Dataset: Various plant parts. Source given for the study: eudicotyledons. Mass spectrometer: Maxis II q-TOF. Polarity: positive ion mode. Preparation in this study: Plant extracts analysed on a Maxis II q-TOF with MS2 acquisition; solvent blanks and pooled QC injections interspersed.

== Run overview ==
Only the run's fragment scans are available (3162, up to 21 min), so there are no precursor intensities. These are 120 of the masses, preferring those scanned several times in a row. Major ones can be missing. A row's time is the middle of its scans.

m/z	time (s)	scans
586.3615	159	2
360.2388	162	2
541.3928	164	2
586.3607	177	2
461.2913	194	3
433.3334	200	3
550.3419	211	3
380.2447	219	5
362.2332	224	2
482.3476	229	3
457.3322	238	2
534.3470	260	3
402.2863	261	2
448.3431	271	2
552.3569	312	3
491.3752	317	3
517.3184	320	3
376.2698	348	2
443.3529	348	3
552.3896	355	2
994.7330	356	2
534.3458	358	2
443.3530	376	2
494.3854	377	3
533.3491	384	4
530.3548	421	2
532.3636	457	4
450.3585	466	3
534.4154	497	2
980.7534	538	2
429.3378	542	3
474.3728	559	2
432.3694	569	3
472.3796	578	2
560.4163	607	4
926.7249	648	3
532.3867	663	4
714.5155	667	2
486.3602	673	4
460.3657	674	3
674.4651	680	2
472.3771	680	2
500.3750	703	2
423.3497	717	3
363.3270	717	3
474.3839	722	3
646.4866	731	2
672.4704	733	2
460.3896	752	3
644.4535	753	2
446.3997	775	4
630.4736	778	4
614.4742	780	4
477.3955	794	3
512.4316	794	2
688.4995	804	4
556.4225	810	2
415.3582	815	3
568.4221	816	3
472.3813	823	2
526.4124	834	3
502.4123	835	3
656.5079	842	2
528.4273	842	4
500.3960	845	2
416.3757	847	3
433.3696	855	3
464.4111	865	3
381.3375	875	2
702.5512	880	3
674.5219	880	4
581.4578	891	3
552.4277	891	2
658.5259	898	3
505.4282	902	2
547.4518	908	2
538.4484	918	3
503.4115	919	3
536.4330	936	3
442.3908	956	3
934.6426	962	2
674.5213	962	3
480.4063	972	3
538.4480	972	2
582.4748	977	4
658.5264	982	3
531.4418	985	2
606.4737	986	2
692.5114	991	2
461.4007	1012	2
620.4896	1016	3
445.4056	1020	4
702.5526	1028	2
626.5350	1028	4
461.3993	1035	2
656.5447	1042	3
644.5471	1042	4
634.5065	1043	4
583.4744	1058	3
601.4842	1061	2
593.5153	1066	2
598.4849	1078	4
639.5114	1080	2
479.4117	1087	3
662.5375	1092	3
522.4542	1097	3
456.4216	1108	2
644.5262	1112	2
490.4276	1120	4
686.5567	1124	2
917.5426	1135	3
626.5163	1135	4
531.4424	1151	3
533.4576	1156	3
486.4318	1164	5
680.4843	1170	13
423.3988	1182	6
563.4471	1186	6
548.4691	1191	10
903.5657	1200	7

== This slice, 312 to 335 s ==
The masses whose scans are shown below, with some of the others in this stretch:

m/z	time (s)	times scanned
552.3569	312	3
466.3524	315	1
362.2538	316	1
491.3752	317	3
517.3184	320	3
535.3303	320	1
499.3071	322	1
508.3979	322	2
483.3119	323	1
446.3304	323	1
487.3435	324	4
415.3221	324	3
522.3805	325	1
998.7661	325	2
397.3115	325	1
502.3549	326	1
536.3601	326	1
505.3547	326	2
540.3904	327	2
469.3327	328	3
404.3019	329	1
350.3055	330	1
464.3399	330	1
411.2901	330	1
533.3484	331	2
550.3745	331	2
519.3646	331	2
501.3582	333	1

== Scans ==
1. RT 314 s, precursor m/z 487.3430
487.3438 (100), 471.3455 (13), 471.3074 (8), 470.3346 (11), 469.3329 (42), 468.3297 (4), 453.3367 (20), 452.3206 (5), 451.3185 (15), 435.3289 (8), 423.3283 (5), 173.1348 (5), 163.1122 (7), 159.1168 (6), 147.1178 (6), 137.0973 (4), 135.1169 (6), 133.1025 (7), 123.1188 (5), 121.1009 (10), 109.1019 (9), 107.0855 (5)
The ion is C30H47O5+. Confidence 0.91.
Fragment ions: 107.0855 C8H11+; 109.1019 C8H13+; 137.0973 C9H13O+; 163.1122 C11H15O+; 423.3283 C29H43O2+ loss of CH2O2 + H2O; 469.3329 C30H45O4+ loss of H2O; 487.3438 precursor

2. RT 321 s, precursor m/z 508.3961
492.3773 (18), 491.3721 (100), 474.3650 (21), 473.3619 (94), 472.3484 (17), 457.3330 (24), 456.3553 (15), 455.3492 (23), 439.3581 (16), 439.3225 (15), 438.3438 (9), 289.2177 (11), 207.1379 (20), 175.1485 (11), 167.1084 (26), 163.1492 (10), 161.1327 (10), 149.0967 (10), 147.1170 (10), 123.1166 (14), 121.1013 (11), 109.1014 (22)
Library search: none. Tentative formulas, best first: C25H54N3O7+ 0.13. Losses from the precursor: NH3 to 491.3721, H2O + NH3 to 473.3619. Small ions: 167.1084 C10H15O2+, 109.1014 C8H13+.

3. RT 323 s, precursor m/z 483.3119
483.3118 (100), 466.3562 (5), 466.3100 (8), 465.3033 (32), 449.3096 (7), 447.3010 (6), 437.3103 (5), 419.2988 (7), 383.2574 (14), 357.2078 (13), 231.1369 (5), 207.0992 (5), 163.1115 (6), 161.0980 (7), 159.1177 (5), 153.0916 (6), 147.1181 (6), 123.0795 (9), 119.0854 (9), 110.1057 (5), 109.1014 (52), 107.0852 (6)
Best ion formula, uncertain: C30H43O5+. Possibly formed in the source. Confidence 0.80.
Fragment ions: 107.0852 C8H11+; 109.1014 C8H13+; 119.0854 C9H11+; 153.0916 C9H13O2+; 163.1115 C11H15O+; 357.2078 C22H29O4+; 383.2574 C25H35O3+; 419.2988 C29H39O2+ loss of CH2O2 + H2O; 465.3033 C30H41O4+ loss of H2O; 466.3100 C30H42O4+•; 483.3118 precursor

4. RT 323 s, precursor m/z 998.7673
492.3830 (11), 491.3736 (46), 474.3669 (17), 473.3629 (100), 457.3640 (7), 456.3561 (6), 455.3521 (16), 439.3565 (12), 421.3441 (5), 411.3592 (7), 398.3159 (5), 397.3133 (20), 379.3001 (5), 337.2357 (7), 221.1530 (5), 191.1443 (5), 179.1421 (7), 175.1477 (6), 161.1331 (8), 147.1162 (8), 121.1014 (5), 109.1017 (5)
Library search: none. No confident formula. Small ions: 109.1017 C8H13+.

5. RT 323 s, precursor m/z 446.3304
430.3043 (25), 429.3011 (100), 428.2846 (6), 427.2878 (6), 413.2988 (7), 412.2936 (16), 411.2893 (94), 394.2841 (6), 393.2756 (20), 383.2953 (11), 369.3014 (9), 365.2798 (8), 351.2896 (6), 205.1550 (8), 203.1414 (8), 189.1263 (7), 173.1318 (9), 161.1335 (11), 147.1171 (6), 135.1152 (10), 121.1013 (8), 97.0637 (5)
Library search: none. Tentative formulas, best first: C27H44NO4+ 0.27.

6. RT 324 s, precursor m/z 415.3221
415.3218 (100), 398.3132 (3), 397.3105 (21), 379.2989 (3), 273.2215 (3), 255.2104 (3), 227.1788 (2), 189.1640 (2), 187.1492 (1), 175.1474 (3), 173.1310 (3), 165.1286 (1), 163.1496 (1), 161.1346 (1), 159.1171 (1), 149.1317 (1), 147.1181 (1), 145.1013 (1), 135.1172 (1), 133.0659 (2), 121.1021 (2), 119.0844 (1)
C27H43O3+; most likely C27H42O3 as [M+H]+. No structure assigned. Confidence 0.83.
Fragment ions: 133.0659 C9H9O+; 145.1013 C11H13+; 165.1286 C11H17O+; 187.1492 C14H19+; 189.1640 C14H21+; 227.1788 C17H23+; 255.2104 C19H27+; 273.2215 C19H29O+; 379.2989 C27H39O+ loss of 2 H2O; 397.3105 C27H41O2+ loss of H2O; 415.3218 precursor

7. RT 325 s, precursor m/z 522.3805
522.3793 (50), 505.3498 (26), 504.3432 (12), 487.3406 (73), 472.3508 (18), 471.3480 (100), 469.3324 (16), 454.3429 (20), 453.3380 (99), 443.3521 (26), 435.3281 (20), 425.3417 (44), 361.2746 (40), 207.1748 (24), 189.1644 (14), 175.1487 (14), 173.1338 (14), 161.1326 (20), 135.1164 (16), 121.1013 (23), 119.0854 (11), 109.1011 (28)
C30H52NO6+; most likely C30H48O6 as [M+NH4]+. No structure assigned. Confidence 0.94.
Fragment ions: 109.1011 C8H13+; 119.0854 C9H11+; 173.1338 C13H17+; 189.1644 C14H21+; 207.1748 C14H23O+; 361.2746 C23H37O3+; 425.3417 C29H45O2+; 443.3521 C29H47O3+ loss of CH5NO3; 469.3324 C30H45O4+ loss of 2 H2O + NH3; 487.3406 C30H47O5+ loss of H2O + NH3; 504.3432 C30H48O6+•; 522.3793 precursor

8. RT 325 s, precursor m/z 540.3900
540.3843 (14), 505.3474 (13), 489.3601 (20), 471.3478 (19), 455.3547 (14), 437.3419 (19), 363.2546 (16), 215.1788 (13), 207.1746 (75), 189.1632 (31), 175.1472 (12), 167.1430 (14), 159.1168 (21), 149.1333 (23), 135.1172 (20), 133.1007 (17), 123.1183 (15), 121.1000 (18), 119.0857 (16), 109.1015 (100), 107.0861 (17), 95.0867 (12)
C30H54NO7+; most likely C30H50O7 as [M+NH4]+. No structure assigned. Confidence 0.97.
Fragment ions: 95.0867 C7H11+; 107.0861 C8H11+; 109.1015 C8H13+; 119.0857 C9H11+; 167.1430 C11H19O+; 207.1746 C14H23O+; 215.1788 C16H23+; 363.2546 C22H35O4+

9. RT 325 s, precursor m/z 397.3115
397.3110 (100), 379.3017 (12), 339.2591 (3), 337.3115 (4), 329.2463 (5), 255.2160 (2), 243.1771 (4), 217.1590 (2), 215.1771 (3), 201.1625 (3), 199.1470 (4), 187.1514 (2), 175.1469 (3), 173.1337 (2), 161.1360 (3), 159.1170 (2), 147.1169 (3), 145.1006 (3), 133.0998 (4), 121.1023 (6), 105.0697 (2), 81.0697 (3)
The ion is C27H41O2+. This scan alone may not settle the call.

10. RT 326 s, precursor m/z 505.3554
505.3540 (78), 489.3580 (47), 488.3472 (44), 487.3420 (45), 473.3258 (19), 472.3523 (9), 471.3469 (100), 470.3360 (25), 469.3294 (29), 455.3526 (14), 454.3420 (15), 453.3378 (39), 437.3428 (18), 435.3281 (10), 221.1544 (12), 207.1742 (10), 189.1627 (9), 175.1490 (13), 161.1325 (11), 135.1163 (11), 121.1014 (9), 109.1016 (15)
Best ion formula, uncertain: C30H49O6+.

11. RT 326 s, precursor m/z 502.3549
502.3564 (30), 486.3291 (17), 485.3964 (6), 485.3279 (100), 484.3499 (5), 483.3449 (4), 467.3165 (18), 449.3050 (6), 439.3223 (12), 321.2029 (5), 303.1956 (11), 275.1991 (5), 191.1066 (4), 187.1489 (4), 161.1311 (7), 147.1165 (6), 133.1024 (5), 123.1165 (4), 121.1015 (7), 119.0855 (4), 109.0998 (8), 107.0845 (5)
C30H48NO5+; most likely C30H44O5 as [M+NH4]+. No structure assigned. Confidence 0.94.
Fragment ions: 119.0855 C9H11+; 187.1489 C14H19+; 191.1066 C12H15O2+; 303.1956 C19H27O3+; 439.3223 C29H43O3+ loss of CH5NO2; 449.3050 C30H41O3+ loss of 2 H2O + NH3; 467.3165 C30H43O4+ loss of H2O + NH3; 485.3279 C30H45O5+ loss of NH3; 502.3564 precursor

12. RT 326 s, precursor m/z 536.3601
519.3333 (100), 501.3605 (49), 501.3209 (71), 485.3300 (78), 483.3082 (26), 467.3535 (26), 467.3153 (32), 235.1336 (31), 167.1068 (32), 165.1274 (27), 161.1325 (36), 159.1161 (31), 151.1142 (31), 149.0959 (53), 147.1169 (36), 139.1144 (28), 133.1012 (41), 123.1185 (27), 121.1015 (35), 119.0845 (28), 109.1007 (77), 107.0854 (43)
The ion is C30H50NO7+. This scan alone may not settle the call. Confidence 0.97.
Fragment ions: 107.0854 C8H11+; 109.1007 C8H13+; 149.0959 C10H13O+; 165.1274 C11H17O+; 167.1068 C10H15O2+; 235.1336 C14H19O3+; 501.3209 C30H45O6+ loss of H2O + NH3; 519.3333 C30H47O7+ loss of NH3

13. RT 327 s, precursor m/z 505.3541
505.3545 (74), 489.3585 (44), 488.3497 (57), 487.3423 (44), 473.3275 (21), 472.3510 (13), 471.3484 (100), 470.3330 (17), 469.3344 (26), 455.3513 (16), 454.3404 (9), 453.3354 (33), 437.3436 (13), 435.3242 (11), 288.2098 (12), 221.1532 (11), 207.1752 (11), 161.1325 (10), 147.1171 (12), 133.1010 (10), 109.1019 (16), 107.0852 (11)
Best ion formula, uncertain: C30H49O6+.

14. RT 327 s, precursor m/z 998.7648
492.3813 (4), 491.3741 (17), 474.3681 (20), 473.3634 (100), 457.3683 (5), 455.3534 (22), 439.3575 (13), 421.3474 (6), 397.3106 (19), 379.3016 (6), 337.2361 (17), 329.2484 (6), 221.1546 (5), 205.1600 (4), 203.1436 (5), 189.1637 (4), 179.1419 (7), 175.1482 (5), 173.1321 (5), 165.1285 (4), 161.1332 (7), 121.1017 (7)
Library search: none. No confident formula.

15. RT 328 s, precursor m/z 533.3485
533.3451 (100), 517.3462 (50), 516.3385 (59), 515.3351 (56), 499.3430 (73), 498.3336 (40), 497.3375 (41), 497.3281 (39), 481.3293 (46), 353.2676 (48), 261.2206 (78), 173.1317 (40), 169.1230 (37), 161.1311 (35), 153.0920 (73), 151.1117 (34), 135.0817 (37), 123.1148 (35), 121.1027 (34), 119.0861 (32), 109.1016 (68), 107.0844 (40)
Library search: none. Tentative formulas, best first: C29H50NaO7+ 0.24. Losses from the precursor: 2 H2O to 497.3281. Small ions: 135.0817 C9H11O+, 119.0861 C9H11+, 109.1016 C8H13+.

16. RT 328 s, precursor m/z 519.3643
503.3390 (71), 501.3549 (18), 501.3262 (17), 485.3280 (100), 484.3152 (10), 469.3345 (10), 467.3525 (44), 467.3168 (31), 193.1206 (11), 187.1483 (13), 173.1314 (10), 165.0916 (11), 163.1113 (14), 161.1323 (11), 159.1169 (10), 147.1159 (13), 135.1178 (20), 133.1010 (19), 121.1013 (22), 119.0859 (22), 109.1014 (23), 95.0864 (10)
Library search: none. Tentative formulas, best first: C29H52NaO6+ 0.12. Losses from the precursor: H2O to 501.3549. Small ions: 119.0859 C9H11+, 109.1014 C8H13+, 95.0864 C7H11+.

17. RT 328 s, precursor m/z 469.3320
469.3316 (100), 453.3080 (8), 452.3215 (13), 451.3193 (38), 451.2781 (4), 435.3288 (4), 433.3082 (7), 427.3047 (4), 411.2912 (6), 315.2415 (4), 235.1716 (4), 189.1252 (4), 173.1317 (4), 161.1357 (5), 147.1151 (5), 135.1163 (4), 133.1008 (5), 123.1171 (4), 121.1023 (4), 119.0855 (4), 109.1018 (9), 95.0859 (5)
The ion is C30H45O4+.

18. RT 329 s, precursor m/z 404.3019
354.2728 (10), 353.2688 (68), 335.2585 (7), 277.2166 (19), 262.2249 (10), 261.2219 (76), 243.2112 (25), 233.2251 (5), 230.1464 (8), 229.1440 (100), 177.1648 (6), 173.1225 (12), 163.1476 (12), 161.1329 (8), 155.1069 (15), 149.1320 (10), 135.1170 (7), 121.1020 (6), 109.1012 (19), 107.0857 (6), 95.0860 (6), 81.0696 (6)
C21H42NO6+; most likely C21H38O6 as [M+NH4]+. No structure assigned. Confidence 0.88.
Fragment ions: 81.0696 C6H9+; 95.0860 C7H11+; 107.0857 C8H11+; 109.1012 C8H13+; 155.1069 C9H15O2+; 177.1648 C13H21+; 229.1440 C12H21O4+; 243.2112 C18H27+; 261.2219 C18H29O+; 277.2166 C18H29O2+

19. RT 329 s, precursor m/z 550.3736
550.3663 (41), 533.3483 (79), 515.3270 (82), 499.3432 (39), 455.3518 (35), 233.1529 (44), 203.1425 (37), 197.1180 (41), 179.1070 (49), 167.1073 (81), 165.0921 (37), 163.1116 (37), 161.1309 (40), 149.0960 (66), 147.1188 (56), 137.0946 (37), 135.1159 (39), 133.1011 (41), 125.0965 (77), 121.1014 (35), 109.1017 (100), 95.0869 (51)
The ion is C31H52NO7+. This scan alone may not settle the call. Confidence 0.97.
Fragment ions: 95.0869 C7H11+; 109.1017 C8H13+; 125.0965 C8H13O+; 149.0960 C10H13O+; 163.1116 C11H15O+; 165.0921 C10H13O2+; 167.1073 C10H15O2+; 179.1070 C11H15O2+; 197.1180 C11H17O3+; 203.1425 C14H19O+; 455.3518 C30H47O3+ loss of CH5NO4; 533.3483 C31H49O7+ loss of NH3

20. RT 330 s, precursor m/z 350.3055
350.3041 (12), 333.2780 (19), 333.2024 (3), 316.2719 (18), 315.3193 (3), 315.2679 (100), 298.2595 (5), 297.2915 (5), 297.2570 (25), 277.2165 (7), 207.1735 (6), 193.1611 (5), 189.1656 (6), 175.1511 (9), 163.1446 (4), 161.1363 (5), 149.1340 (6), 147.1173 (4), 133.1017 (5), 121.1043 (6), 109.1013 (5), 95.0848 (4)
C22H40NO2+; most likely C22H36O2 as [M+NH4]+. No structure assigned. Confidence 0.95. Likely class: Steroids and steroid derivatives.
Structure candidates for C22H36O2 [M+NH4]+, most likely first: Ganaxolone, CC(=O)C1CCC2C3CCC4CC(C)(O)CCC4(C)C3CCC12C 19%; CC(=O)C1(C)CCC2C3CCC4CC(O)CCC4(C)C3CCC21C 4%; CC(=O)C1CCC2C1(C)CCC1C3(C)CCC(O)CC3CCC12C 4%; CC(=O)C1C(C)CC2C3CCC4CC(O)CCC4(C)C3CCC21C 4%; something else 69%
Fragment ions: 109.1013 C8H13+; 189.1656 C14H21+; 277.2165 C18H29O2+ loss of C4H11N; 297.2570 C22H33+ loss of 2 H2O + NH3; 315.2679 C22H35O+ loss of H2O + NH3; 333.2780 C22H37O2+ loss of NH3; 350.3041 precursor

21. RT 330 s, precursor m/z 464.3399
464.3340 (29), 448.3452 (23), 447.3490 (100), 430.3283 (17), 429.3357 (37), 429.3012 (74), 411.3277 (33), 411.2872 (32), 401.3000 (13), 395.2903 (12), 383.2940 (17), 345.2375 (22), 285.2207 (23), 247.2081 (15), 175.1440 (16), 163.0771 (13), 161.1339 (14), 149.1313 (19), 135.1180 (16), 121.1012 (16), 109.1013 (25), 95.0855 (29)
Best ion formula, uncertain: C27H46NO5+.

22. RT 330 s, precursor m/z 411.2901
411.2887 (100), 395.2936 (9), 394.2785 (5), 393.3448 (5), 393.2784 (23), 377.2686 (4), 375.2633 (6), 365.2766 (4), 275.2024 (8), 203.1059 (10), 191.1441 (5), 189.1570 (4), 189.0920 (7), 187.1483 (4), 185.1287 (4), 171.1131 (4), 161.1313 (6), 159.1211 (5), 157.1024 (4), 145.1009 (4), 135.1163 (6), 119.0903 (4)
The ion is C27H39O3+.

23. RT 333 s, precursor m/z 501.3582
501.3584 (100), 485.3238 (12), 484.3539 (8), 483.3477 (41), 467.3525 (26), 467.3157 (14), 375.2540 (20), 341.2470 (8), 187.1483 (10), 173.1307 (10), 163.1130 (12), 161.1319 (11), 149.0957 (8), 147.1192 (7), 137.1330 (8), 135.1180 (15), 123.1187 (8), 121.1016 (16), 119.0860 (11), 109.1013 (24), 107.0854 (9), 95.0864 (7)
The ion is C31H49O5+. Confidence 1.00.
Fragment ions: 95.0864 C7H11+; 107.0854 C8H11+; 109.1013 C8H13+; 119.0860 C9H11+; 137.1330 C10H17+; 149.0957 C10H13O+; 163.1130 C11H15O+; 187.1483 C14H19+; 341.2470 C23H33O2+; 375.2540 C23H35O4+; 467.3157 C30H43O4+; 483.3477 C31H47O4+ loss of H2O; 501.3584 precursor

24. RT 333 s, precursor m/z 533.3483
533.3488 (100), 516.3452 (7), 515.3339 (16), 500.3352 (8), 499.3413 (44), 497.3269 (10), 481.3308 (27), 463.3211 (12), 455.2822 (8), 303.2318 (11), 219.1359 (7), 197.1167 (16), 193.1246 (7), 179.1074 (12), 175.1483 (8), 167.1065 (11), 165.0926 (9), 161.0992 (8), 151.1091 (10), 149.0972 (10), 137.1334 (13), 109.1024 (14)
The ion is C31H49O7+. Confidence 0.95.
Fragment ions: 109.1024 C8H13+; 137.1334 C10H17+; 149.0972 C10H13O+; 165.0926 C10H13O2+; 167.1065 C10H15O2+; 179.1074 C11H15O2+; 197.1167 C11H17O3+; 303.2318 C20H31O2+; 455.2822 C28H39O5+; 497.3269 C31H45O5+ loss of 2 H2O; 516.3452 C31H48O6+•; 533.3488 precursor

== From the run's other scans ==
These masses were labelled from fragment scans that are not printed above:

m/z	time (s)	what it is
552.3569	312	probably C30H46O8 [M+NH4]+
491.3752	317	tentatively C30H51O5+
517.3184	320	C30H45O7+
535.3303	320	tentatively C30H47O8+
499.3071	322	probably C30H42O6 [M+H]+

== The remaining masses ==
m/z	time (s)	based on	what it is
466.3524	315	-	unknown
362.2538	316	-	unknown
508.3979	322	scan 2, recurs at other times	unknown (perhaps background, or a peak's tail)
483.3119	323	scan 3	tentatively C30H43O5+
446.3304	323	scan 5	unknown
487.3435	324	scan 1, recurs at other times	C30H47O5+ (perhaps background, or a peak's tail)
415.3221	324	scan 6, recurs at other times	probably C27H42O3 [M+H]+ (perhaps background, or a peak's tail)
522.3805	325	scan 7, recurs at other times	probably C30H48O6 [M+NH4]+ (perhaps background, or a peak's tail)
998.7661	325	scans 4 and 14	unknown
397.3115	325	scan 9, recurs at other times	probably C27H41O2+ (perhaps background, or a peak's tail)
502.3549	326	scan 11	probably C30H44O5 [M+NH4]+
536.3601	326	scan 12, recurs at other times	probably C30H50NO7+ (perhaps background, or a peak's tail)
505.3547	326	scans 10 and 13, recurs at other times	tentatively C30H49O6+ (perhaps background, or a peak's tail)
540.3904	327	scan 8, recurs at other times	probably C30H50O7 [M+NH4]+ (perhaps background, or a peak's tail)
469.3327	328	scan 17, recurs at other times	probably C30H45O4+ (perhaps background, or a peak's tail)
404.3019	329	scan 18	probably C21H38O6 [M+NH4]+
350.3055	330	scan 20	probably C22H36O2 [M+NH4]+
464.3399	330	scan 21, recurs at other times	tentatively C27H46NO5+ (perhaps background, or a peak's tail)
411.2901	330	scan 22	probably C27H39O3+
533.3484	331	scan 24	C31H49O7+
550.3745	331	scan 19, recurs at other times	probably C31H52NO7+ (perhaps background, or a peak's tail)
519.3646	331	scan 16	unknown
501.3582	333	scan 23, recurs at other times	C31H49O5+ (perhaps background, or a peak's tail)